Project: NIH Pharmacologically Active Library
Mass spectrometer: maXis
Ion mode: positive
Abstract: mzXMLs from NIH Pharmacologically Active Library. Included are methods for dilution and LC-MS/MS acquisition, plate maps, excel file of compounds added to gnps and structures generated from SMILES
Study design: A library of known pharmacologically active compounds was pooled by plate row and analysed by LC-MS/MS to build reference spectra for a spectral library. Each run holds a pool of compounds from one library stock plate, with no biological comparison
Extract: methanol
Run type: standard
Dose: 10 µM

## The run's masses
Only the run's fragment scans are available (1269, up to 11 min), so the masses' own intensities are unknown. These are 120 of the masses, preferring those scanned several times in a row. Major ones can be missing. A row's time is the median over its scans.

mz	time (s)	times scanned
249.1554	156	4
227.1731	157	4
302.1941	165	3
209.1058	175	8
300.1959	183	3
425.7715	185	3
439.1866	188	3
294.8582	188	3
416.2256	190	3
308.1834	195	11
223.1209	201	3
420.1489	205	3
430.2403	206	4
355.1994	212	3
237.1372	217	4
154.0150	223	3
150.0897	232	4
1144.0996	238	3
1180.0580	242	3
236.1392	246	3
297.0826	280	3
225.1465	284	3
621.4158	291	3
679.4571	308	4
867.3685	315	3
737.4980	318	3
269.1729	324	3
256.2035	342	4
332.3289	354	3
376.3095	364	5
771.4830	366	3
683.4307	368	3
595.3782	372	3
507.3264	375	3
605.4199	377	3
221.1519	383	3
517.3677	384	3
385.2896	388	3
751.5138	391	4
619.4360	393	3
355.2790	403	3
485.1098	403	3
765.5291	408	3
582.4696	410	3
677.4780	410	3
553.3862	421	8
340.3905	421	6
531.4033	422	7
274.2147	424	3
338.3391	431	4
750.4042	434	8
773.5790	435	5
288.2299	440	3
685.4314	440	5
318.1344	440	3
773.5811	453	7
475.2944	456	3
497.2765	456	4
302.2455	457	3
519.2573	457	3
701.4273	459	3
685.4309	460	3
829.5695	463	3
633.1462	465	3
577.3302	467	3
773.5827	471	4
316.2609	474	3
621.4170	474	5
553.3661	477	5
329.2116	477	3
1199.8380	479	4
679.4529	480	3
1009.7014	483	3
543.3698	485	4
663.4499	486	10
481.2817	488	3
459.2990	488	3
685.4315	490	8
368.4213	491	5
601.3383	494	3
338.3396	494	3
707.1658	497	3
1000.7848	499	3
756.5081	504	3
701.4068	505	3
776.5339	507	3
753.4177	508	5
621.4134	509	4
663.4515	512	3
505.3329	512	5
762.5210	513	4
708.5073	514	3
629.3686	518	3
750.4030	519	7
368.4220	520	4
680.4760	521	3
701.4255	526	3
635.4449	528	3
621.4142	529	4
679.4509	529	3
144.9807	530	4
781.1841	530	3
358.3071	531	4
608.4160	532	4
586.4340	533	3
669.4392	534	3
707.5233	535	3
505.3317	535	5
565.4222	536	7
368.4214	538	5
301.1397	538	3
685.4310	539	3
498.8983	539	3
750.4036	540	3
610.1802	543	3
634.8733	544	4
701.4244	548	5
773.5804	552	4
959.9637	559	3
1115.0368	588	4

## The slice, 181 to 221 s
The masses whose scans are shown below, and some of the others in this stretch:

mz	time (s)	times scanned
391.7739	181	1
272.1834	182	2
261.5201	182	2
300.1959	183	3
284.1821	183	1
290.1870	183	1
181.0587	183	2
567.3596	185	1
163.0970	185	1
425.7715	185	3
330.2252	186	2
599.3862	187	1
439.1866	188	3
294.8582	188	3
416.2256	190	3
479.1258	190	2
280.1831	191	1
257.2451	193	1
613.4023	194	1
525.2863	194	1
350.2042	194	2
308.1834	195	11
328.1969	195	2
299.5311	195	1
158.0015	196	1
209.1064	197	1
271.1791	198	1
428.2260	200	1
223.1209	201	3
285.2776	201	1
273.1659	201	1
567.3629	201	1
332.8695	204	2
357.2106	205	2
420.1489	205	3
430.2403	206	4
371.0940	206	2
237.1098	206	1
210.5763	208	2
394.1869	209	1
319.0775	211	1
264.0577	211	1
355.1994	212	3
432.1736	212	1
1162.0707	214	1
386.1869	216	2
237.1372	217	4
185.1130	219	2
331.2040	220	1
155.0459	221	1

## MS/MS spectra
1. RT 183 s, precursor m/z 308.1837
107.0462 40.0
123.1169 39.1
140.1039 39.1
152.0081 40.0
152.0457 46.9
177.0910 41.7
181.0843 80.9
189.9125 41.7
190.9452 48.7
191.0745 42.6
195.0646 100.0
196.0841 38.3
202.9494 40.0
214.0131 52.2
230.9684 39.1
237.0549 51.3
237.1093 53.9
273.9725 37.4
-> [M+H]+ of C17H25NO4; best candidate, uncertain: Buflomedil, COc1cc(OC)c(C(=O)CCCN2CCCC2)c(OC)c1. Some main peaks are unassigned, so the spectrum may be mixed.

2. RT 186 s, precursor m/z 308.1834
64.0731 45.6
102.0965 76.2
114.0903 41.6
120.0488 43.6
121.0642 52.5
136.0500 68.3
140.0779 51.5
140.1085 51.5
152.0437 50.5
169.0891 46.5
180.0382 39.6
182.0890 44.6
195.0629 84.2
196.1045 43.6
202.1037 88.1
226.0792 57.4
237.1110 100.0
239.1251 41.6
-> [M+H]+ of C17H25NO4; best candidate, uncertain: Buflomedil, COc1cc(OC)c(C(=O)CCCN2CCCC2)c(OC)c1. Some main peaks are unassigned, so the spectrum may be mixed.

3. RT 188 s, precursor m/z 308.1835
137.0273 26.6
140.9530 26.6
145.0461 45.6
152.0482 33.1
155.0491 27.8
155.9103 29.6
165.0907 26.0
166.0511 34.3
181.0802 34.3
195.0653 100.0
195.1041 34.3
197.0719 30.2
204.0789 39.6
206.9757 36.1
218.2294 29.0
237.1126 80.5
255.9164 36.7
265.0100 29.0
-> [M+H]+ of C17H25NO4; best candidate, uncertain: Buflomedil, COc1cc(OC)c(C(=O)CCCN2CCCC2)c(OC)c1. Estimated probability 0.58.
Candidates for C17H25NO4 [M+H]+, with the chance of each: Buflomedil, COc1cc(OC)c(C(=O)CCCN2CCCC2)c(OC)c1, p=0.58; trocimine, COc1cc(C(=O)N2CCCCCCC2)cc(OC)c1OC, p=0.04; not listed, p=0.38
Fragment ions: m/z 237.1126 C13H17O4+ (loss of C4H9N); m/z 195.0653 C10H11O4+ (loss of C7H15N); m/z 166.0511 C8H8NO3+ (loss of C9H18O); m/z 165.0907 C10H13O2+ (loss of C7H13NO2); m/z 155.0491 C11H7O+; m/z 152.0482 C11H6N+

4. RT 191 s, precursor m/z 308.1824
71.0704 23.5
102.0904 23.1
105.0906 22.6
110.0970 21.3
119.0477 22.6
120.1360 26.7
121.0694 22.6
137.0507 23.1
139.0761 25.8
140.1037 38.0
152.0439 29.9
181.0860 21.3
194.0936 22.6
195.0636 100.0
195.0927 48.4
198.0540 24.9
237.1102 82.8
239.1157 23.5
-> [M+H]+ of C17H25NO4; best candidate, uncertain: Buflomedil, COc1cc(OC)c(C(=O)CCCN2CCCC2)c(OC)c1.

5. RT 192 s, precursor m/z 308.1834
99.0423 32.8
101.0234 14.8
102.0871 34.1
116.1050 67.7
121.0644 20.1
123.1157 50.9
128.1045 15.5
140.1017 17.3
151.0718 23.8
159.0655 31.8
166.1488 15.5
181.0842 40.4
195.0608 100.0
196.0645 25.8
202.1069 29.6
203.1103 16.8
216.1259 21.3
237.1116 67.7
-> Best ion formula, uncertain: C17H26NO4+. Estimated probability 0.90.
Fragment ions: m/z 237.1116 C13H17O4+ (loss of C4H9N); m/z 202.1069 C9H16NO4+ (loss of C8H10); m/z 181.0842 C10H13O3+ (loss of C7H13NO); m/z 159.0655 C7H11O4+ (loss of C10H15N); m/z 123.1157 C9H15+ (loss of C8H11NO4); m/z 121.0644 C8H9O+ (loss of C9H17NO3); m/z 116.1050 C6H14NO+ (loss of C11H12O3); m/z 101.0234 C4H5O3+; m/z 99.0423 C5H7O2+

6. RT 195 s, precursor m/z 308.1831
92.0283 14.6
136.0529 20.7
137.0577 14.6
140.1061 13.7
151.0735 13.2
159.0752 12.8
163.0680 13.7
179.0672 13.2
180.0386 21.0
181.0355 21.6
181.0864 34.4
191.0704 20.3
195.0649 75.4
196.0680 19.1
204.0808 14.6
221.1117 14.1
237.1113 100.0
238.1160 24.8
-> [M+H]+ of C17H25NO4; best candidate, uncertain: Buflomedil, COc1cc(OC)c(C(=O)CCCN2CCCC2)c(OC)c1. Estimated probability 0.57.
Candidates for C17H25NO4 [M+H]+, with the chance of each: Buflomedil, COc1cc(OC)c(C(=O)CCCN2CCCC2)c(OC)c1, p=0.57; COc1cc(CO)cc(OC)c1C(=O)CCCN1CCCC1, p=0.11; not listed, p=0.32
Fragment ions: m/z 237.1113 C13H17O4+ (loss of C4H9N); m/z 195.0649 C10H11O4+ (loss of C7H15N); m/z 191.0704 C11H11O3+ (loss of C6H15NO); m/z 181.0864 C10H13O3+ (loss of C7H13NO); m/z 151.0735 C9H11O2+ (loss of C8H15NO2); m/z 140.1061 C8H14NO+ (loss of C9H12O3); m/z 137.0577 C8H9O2+ (loss of C9H17NO2)

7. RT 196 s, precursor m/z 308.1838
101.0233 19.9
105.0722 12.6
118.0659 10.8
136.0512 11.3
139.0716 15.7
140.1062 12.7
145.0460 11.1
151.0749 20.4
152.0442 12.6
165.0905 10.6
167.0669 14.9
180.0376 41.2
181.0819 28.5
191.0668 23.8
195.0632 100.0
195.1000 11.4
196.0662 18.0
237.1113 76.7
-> [M+H]+ of C17H25NO4; best candidate, uncertain: Buflomedil, COc1cc(OC)c(C(=O)CCCN2CCCC2)c(OC)c1. Estimated probability 0.57.
Candidates for C17H25NO4 [M+H]+, with the chance of each: Buflomedil, COc1cc(OC)c(C(=O)CCCN2CCCC2)c(OC)c1, p=0.57; not listed, p=0.43
Fragment ions: m/z 237.1113 C13H17O4+ (loss of C4H9N); m/z 195.1000 C11H15O3+ (loss of C6H11NO); m/z 195.0632 C10H11O4+ (loss of C7H15N); m/z 165.0905 C10H13O2+ (loss of C7H13NO2); m/z 151.0749 C9H11O2+ (loss of C8H15NO2); m/z 140.1062 C8H14NO+ (loss of C9H12O3); m/z 118.0659 C8H8N+ (loss of C9H18O4); m/z 101.0233 C4H5O3+

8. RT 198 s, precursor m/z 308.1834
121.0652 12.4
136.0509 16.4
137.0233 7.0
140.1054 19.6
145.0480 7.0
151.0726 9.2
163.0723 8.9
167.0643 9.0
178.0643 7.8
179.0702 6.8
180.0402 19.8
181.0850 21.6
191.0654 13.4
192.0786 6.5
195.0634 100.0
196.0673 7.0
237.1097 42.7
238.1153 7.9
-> [M+H]+ of C17H25NO4; best candidate, uncertain: Buflomedil, COc1cc(OC)c(C(=O)CCCN2CCCC2)c(OC)c1. This scan alone may not settle the call. Estimated probability 0.52.
Candidates for C17H25NO4 [M+H]+, with the chance of each: Buflomedil, COc1cc(OC)c(C(=O)CCCN2CCCC2)c(OC)c1, p=0.52; not listed, p=0.48
Fragment ions: m/z 237.1097 C13H17O4+ (loss of C4H9N); m/z 195.0634 C10H11O4+ (loss of C7H15N); m/z 192.0786 C14H10N+; m/z 181.0850 C10H13O3+ (loss of C7H13NO); m/z 179.0702 C10H11O3+ (loss of C7H15NO); m/z 145.0480 C6H9O4+ (loss of C11H17N); m/z 140.1054 C8H14NO+ (loss of C9H12O3); m/z 137.0233 C7H5O3+ (loss of C10H21NO); m/z 121.0652 C8H9O+ (loss of C9H17NO3)

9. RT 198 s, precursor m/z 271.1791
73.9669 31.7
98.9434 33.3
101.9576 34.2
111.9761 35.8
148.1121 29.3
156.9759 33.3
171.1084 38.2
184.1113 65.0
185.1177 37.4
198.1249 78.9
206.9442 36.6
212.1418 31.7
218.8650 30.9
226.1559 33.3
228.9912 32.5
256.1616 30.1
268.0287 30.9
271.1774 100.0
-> Best ion formula, uncertain: C17H23N2O+. This scan alone may not settle the call. Some main peaks are unassigned, so the spectrum may be mixed.

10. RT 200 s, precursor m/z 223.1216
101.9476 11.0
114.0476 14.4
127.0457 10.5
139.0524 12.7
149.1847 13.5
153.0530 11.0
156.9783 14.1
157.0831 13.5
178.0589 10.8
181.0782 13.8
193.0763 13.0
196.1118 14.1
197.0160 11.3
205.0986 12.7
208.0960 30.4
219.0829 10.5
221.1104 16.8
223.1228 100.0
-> Best ion formula, uncertain: C15H15N2+. Possibly formed in the source.

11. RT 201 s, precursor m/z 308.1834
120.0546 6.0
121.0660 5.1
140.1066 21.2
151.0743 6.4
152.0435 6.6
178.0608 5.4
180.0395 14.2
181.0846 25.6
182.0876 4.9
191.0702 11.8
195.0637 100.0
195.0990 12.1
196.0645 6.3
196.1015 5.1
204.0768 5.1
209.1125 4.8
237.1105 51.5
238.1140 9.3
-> C17H25NO4, seen as [M+H]+; assigned to Buflomedil, COc1cc(OC)c(C(=O)CCCN2CCCC2)c(OC)c1. Estimated probability 0.94. Class: Organooxygen compounds.
Candidates for C17H25NO4 [M+H]+, with the chance of each: Buflomedil, COc1cc(OC)c(C(=O)CCCN2CCCC2)c(OC)c1, p=0.94; not listed, p=0.06
Fragment ions: m/z 237.1105 C13H17O4+ (loss of C4H9N); m/z 195.0990 C11H15O3+ (loss of C6H11NO); m/z 195.0637 C10H11O4+ (loss of C7H15N); m/z 191.0702 C11H11O3+ (loss of C6H15NO); m/z 181.0846 C10H13O3+ (loss of C7H13NO); m/z 151.0743 C9H11O2+ (loss of C8H15NO2); m/z 140.1066 C8H14NO+ (loss of C9H12O3); m/z 121.0660 C8H9O+ (loss of C9H17NO3)

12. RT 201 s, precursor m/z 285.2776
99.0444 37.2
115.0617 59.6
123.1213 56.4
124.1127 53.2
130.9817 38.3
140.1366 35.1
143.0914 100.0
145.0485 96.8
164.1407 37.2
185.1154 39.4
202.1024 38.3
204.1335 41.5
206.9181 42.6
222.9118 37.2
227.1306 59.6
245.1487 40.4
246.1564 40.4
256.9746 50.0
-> Best ion formula, uncertain: C18H37O2+. This scan alone may not settle the call. Some main peaks are unassigned, so the spectrum may be mixed.

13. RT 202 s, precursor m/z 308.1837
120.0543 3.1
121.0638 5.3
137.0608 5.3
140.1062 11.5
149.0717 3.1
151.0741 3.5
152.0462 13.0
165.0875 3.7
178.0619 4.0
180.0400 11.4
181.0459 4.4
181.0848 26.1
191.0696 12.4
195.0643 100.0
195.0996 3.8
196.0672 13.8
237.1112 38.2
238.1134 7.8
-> C17H25NO4, seen as [M+H]+; assigned to Buflomedil, COc1cc(OC)c(C(=O)CCCN2CCCC2)c(OC)c1. Estimated probability 0.92.
Candidates for C17H25NO4 [M+H]+, with the chance of each: Buflomedil, COc1cc(OC)c(C(=O)CCCN2CCCC2)c(OC)c1, p=0.92; not listed, p=0.08
Fragment ions: m/z 237.1112 C13H17O4+ (loss of C4H9N); m/z 195.0643 C10H11O4+ (loss of C7H15N); m/z 191.0696 C11H11O3+ (loss of C6H15NO); m/z 181.0848 C10H13O3+ (loss of C7H13NO); m/z 140.1062 C8H14NO+ (loss of C9H12O3); m/z 137.0608 C8H9O2+ (loss of C9H17NO2); m/z 121.0638 C8H9O+ (loss of C9H17NO3)

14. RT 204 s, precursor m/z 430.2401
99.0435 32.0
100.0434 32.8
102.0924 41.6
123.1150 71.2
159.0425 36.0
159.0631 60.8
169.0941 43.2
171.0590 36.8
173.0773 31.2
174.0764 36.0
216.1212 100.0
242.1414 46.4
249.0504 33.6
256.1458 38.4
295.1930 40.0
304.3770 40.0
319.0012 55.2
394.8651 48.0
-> The ion is C21H36NO8+. This scan alone may not settle the call. Some main peaks are unassigned, so the spectrum may be mixed.

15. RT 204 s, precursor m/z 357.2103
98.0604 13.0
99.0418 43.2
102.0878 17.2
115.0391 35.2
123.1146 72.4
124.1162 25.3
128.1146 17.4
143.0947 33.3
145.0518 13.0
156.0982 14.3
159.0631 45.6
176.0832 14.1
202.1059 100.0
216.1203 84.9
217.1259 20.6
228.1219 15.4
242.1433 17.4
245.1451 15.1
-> Reads as magnesium adduct ion (MgC17H34N2O2Cl+). Estimated probability 0.51.

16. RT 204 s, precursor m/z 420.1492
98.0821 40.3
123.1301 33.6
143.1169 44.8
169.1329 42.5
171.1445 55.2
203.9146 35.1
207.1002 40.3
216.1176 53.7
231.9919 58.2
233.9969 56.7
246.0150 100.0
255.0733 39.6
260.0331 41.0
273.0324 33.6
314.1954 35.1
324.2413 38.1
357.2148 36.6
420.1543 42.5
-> Best ion formula, uncertain: C21H27ClN3O2S+. Estimated probability 0.58.
Fragment ions: m/z 420.1543 C21H27ClN3O2S+ (precursor); m/z 255.0733 C12H16ClN2S+ (loss of C9H11NO2); m/z 246.0150 C13H9ClNS+ (loss of C8H18N2O2); m/z 169.1329 C9H17N2O+; m/z 143.1169 C7H15N2O+

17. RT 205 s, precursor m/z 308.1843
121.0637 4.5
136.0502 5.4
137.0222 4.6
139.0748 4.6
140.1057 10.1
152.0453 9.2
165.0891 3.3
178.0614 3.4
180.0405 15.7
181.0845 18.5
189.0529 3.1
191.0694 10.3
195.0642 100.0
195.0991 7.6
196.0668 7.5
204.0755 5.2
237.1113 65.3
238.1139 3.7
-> C17H25NO4, seen as [M+H]+; assigned to Buflomedil, COc1cc(OC)c(C(=O)CCCN2CCCC2)c(OC)c1. Estimated probability 0.95. Class: Organooxygen compounds.
Candidates for C17H25NO4 [M+H]+, with the chance of each: Buflomedil, COc1cc(OC)c(C(=O)CCCN2CCCC2)c(OC)c1, p=0.95; not listed, p=0.05
Fragment ions: m/z 237.1113 C13H17O4+ (loss of C4H9N); m/z 195.0991 C11H15O3+ (loss of C6H11NO); m/z 195.0642 C10H11O4+ (loss of C7H15N); m/z 191.0694 C11H11O3+ (loss of C6H15NO); m/z 181.0845 C10H13O3+ (loss of C7H13NO); m/z 140.1057 C8H14NO+ (loss of C9H12O3); m/z 139.0748 C8H11O2+ (loss of C9H15NO2); m/z 137.0222 C7H5O3+ (loss of C10H21NO); m/z 121.0637 C8H9O+ (loss of C9H17NO3)

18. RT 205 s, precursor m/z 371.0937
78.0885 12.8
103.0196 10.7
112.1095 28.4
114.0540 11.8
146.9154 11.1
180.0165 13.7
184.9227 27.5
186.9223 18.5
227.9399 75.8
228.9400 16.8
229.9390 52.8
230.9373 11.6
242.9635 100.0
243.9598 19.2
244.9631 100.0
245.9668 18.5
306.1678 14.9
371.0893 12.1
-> Best ion formula, uncertain: C16H24BrN2O3+. Some main peaks are unassigned, so the spectrum may be mixed.

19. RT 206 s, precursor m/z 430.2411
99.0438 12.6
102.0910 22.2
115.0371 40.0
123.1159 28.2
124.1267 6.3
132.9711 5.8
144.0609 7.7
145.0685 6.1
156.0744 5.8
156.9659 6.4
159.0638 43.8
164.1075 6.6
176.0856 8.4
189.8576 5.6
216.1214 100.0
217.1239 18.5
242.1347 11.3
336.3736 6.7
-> Likely COC(=O)CCC(=O)OCCN1C(C)(C)CC(OC(=O)CCC(=O)OC)CC1(C)C (C21H35NO8, [M+H]+). Estimated probability 0.74.
Candidates for C21H35NO8 [M+H]+, with the chance of each: COC(=O)CCC(=O)OCCN1C(C)(C)CC(OC(=O)CCC(=O)OC)CC1(C)C, p=0.74; not listed, p=0.26
Fragment ions: m/z 216.1214 C10H18NO4+; m/z 164.1075 C10H14NO+; m/z 159.0638 C7H11O4+; m/z 123.1159 C9H15+; m/z 115.0371 C5H7O3+; m/z 102.0910 C5H12NO+; m/z 99.0438 C5H7O2+

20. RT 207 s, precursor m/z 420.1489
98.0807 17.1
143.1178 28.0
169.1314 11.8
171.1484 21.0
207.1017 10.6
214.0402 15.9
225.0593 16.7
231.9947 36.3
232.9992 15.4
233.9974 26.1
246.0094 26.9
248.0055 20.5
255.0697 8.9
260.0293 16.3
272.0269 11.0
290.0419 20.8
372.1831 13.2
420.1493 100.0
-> C21H27ClN3O2S+; most likely C21H26ClN3O2S as [M+H]+. No structure assigned. Estimated probability 0.75.
Candidates for C21H26ClN3O2S [M+H]+, with the chance of each: O=S1c2ccccc2N(CCCN2CCN(CCO)CC2)c2cc(Cl)ccc21, p=0.44; OCCN1CCN(CCCN2c3ccc(O)cc3Sc3ccc(Cl)cc32)CC1, p=0.08; not listed, p=0.48
Fragment ions: m/z 420.1493 C21H27ClN3O2S+ (precursor); m/z 372.1831 C21H27ClN3O+ (loss of OS); m/z 290.0419 C15H13ClNOS+ (loss of C6H14N2O); m/z 260.0293 C14H11ClNS+ (loss of C7H16N2O2); m/z 248.0055 C11H7ClN3S+ (loss of C10H20O2); m/z 246.0094 C8H9ClN3O2S+ (loss of C13H18); m/z 231.9947 C7H7ClN3O2S+ (loss of C14H20); m/z 171.1484 C9H19N2O+; m/z 169.1314 C9H17N2O+; m/z 143.1178 C7H15N2O+

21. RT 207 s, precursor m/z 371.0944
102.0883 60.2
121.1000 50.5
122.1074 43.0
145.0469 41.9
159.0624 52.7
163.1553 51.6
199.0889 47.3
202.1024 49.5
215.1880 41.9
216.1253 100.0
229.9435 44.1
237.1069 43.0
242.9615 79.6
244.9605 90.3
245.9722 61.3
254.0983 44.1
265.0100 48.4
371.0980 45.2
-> Best ion formula, uncertain: C16H24BrN2O3+. This scan alone may not settle the call. Some main peaks are unassigned, so the spectrum may be mixed.

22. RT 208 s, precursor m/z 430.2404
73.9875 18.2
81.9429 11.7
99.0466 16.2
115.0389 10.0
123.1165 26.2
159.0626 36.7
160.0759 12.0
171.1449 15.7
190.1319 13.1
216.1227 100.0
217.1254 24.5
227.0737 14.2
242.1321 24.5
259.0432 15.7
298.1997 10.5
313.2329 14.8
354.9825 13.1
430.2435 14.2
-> Likely COC(=O)CCC(=O)OCCN1C(C)(C)CC(OC(=O)CCC(=O)OC)CC1(C)C (C21H35NO8, [M+H]+). This scan alone may not settle the call. Estimated probability 0.73.
Candidates for C21H35NO8 [M+H]+, with the chance of each: COC(=O)CCC(=O)OCCN1C(C)(C)CC(OC(=O)CCC(=O)OC)CC1(C)C, p=0.73; not listed, p=0.27
Fragment ions: m/z 430.2435 C21H36NO8+ (precursor); m/z 313.2329 C18H33O4+ (loss of C3H3NO4); m/z 298.1997 C16H28NO4+ (loss of C5H8O4); m/z 259.0432 C10H11O8+ (loss of C11H25N); m/z 227.0737 C7H15O8+; m/z 216.1227 C10H18NO4+; m/z 160.0759 C10H10NO+; m/z 123.1165 C9H15+; m/z 115.0389 C5H7O3+; m/z 73.9875 CNO3+

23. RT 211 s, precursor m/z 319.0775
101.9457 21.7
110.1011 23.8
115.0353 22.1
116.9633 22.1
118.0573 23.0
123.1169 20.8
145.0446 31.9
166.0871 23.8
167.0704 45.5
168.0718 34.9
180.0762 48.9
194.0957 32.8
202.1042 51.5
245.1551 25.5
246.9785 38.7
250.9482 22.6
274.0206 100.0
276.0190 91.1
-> [M+H]+ of C16H19BrN2; best candidate, uncertain: Brompheniramine, CN(C)CCC(c1ccc(Br)cc1)c1ccccn1. Some main peaks are unassigned, so the spectrum may be mixed.

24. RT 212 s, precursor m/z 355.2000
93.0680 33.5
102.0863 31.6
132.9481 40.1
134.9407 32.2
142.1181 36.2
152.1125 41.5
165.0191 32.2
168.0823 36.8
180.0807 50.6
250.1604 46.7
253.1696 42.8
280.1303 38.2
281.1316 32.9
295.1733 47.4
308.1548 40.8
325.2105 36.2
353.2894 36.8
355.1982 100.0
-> Best ion formula, uncertain: C21H27N2O3+. This scan alone may not settle the call.

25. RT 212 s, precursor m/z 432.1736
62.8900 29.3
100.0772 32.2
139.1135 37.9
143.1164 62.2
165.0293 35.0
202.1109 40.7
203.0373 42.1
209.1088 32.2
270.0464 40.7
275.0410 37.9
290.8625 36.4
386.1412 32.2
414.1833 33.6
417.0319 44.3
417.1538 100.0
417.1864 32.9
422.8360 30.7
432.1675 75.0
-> Best ion formula, uncertain: C23H27N3NaO2S+. This ion alone may not settle the call. Some main peaks are unassigned, so the spectrum may be mixed.

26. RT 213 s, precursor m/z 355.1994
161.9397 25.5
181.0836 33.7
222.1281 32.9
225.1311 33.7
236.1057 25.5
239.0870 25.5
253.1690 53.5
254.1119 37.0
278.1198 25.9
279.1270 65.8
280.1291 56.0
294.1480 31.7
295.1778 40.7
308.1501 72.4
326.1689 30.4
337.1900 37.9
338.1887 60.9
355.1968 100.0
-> Best ion formula, uncertain: C21H27N2O3+. Estimated probability 0.69.
Fragment ions: m/z 355.1968 C21H27N2O3+ (precursor); m/z 337.1900 C21H25N2O2+ (loss of H2O); m/z 295.1778 C19H23N2O+ (loss of C2H4O2); m/z 294.1480 C19H20NO2+ (loss of C2H7NO); m/z 280.1291 C18H18NO2+ (loss of C3H9NO); m/z 278.1198 C18H16NO2+; m/z 253.1690 C17H21N2+ (loss of C4H6O3); m/z 236.1057 C16H14NO+ (loss of C5H13NO2); m/z 222.1281 C16H16N+ (loss of C5H11NO3); m/z 181.0836 C10H13O3+ (loss of C11H14N2)

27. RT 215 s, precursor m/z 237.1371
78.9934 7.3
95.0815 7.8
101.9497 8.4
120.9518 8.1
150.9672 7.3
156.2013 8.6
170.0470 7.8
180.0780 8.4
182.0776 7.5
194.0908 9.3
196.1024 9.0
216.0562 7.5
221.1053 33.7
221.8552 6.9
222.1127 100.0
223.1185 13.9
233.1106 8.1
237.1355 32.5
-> C16H17N2+; most likely C16H16N2 as [M+H]+. No structure assigned. This scan alone may not settle the call. Estimated probability 0.75.
Fragment ions: m/z 237.1355 C16H17N2+ (precursor); m/z 221.1053 C15H13N2+ (loss of CH4)

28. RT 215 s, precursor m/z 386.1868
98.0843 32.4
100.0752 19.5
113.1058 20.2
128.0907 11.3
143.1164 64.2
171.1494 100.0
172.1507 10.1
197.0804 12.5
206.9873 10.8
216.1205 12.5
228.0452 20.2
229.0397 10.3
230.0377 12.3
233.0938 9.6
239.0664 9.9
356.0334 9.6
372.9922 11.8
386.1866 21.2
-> C21H28N3O2S+; most likely C21H27N3O2S as [M+H]+. No structure assigned. Estimated probability 0.82. Class: Benzothiazines.
Candidates for C21H27N3O2S [M+H]+, with the chance of each: OCCN1CCN(CCCN2c3ccccc3Sc3cc(O)ccc32)CC1 (in silico), p=0.11; OCCN1CCN(CCCN2c3ccccc3Sc3ccc(O)cc32)CC1 (in silico), p=0.05; O=S1c2ccccc2N(CCCN2CCN(CCO)CC2)c2ccccc21 (in silico), p=0.04; not listed, p=0.80
Fragment ions: m/z 386.1866 C21H28N3O2S+ (precursor); m/z 233.0938 C17H13O+; m/z 230.0377 C11H8N3OS+ (loss of C10H20O); m/z 229.0397 C12H9N2OS+ (loss of C9H19NO); m/z 228.0452 C13H10NOS+ (loss of C8H18N2O); m/z 171.1494 C9H19N2O+; m/z 143.1164 C7H15N2O+; m/z 113.1058 C6H13N2+; m/z 100.0752 C5H10NO+

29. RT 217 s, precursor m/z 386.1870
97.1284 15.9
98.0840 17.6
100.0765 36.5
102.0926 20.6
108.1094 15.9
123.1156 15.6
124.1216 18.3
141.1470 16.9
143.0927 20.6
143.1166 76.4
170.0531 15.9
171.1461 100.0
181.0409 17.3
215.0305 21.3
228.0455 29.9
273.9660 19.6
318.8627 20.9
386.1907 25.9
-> Best ion formula, uncertain: C21H28N3O2S+. Estimated probability 0.66. Class: Benzothiazines.
Candidates for C21H27N3O2S [M+H]+, with the chance of each: OCCN1CCN(CCCN2c3ccccc3Sc3cc(O)ccc32)CC1 (in silico), p=0.11; OCCN1CCN(CCCN2c3ccccc3Sc3ccc(O)cc32)CC1 (in silico), p=0.03; O=S1c2ccccc2N(CCCN2CCN(CCO)CC2)c2ccccc21 (in silico), p=0.03; not listed, p=0.83
Fragment ions: m/z 386.1907 C21H28N3O2S+ (precursor); m/z 228.0455 C13H10NOS+ (loss of C8H18N2O); m/z 143.1166 C7H15N2O+; m/z 123.1156 C9H15+; m/z 102.0926 C5H12NO+; m/z 100.0765 C5H10NO+

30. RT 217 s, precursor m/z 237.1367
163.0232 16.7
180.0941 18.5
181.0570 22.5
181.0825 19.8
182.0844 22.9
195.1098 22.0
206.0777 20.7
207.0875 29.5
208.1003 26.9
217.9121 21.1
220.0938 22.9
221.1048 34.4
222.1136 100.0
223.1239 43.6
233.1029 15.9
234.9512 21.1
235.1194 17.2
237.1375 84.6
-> Best ion formula, uncertain: C16H17N2+. Some main peaks are unassigned, so the spectrum may be mixed.

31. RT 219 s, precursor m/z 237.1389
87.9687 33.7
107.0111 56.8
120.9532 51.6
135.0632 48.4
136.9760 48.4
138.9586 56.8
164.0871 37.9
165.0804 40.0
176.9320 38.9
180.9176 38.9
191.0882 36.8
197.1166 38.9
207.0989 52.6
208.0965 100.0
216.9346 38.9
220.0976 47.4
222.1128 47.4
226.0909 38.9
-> Best ion formula, uncertain: C16H17N2+. This scan alone may not settle the call. Some main peaks are unassigned, so the spectrum may be mixed.

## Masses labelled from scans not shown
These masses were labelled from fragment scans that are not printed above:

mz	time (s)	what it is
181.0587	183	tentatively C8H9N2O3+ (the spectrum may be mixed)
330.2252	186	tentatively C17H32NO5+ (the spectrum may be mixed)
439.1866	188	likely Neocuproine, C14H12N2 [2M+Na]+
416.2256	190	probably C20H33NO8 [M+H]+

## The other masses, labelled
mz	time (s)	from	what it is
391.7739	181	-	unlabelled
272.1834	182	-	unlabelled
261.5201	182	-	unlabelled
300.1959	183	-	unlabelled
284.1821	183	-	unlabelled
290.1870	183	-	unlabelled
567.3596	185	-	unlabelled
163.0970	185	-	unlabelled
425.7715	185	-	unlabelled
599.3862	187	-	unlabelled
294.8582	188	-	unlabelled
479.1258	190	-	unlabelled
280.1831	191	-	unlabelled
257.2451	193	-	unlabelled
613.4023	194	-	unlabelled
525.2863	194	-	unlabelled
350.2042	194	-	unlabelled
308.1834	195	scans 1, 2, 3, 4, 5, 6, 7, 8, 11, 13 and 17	Buflomedil, C17H25NO4 [M+H]+
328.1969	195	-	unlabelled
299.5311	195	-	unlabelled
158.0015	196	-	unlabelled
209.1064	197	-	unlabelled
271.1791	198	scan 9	tentatively C17H23N2O+ (the spectrum may be mixed)
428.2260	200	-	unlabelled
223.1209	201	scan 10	tentatively C15H15N2+
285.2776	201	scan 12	tentatively C18H37O2+ (the spectrum may be mixed)
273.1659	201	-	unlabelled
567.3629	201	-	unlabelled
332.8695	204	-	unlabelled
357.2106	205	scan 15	probably a magnesium adduct ion
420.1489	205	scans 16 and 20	probably C21H26ClN3O2S [M+H]+
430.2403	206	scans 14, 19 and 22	likely COC(=O)CCC(=O)OCCN1C(C)(C)CC(OC(=O)CCC(=O)OC)CC1(C)C, C21H35NO8 [M+H]+, usually a lab contaminant
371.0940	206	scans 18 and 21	tentatively C16H24BrN2O3+ (the spectrum may be mixed)
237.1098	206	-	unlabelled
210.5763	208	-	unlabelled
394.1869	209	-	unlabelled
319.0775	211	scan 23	tentatively Brompheniramine, C16H19BrN2 [M+H]+ (the spectrum may be mixed)
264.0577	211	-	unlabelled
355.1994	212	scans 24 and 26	tentatively C21H27N2O3+
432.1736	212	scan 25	tentatively C23H27N3NaO2S+ (the spectrum may be mixed)
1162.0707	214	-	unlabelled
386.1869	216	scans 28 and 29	probably C21H27N3O2S [M+H]+
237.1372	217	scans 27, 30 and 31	probably C16H16N2 [M+H]+
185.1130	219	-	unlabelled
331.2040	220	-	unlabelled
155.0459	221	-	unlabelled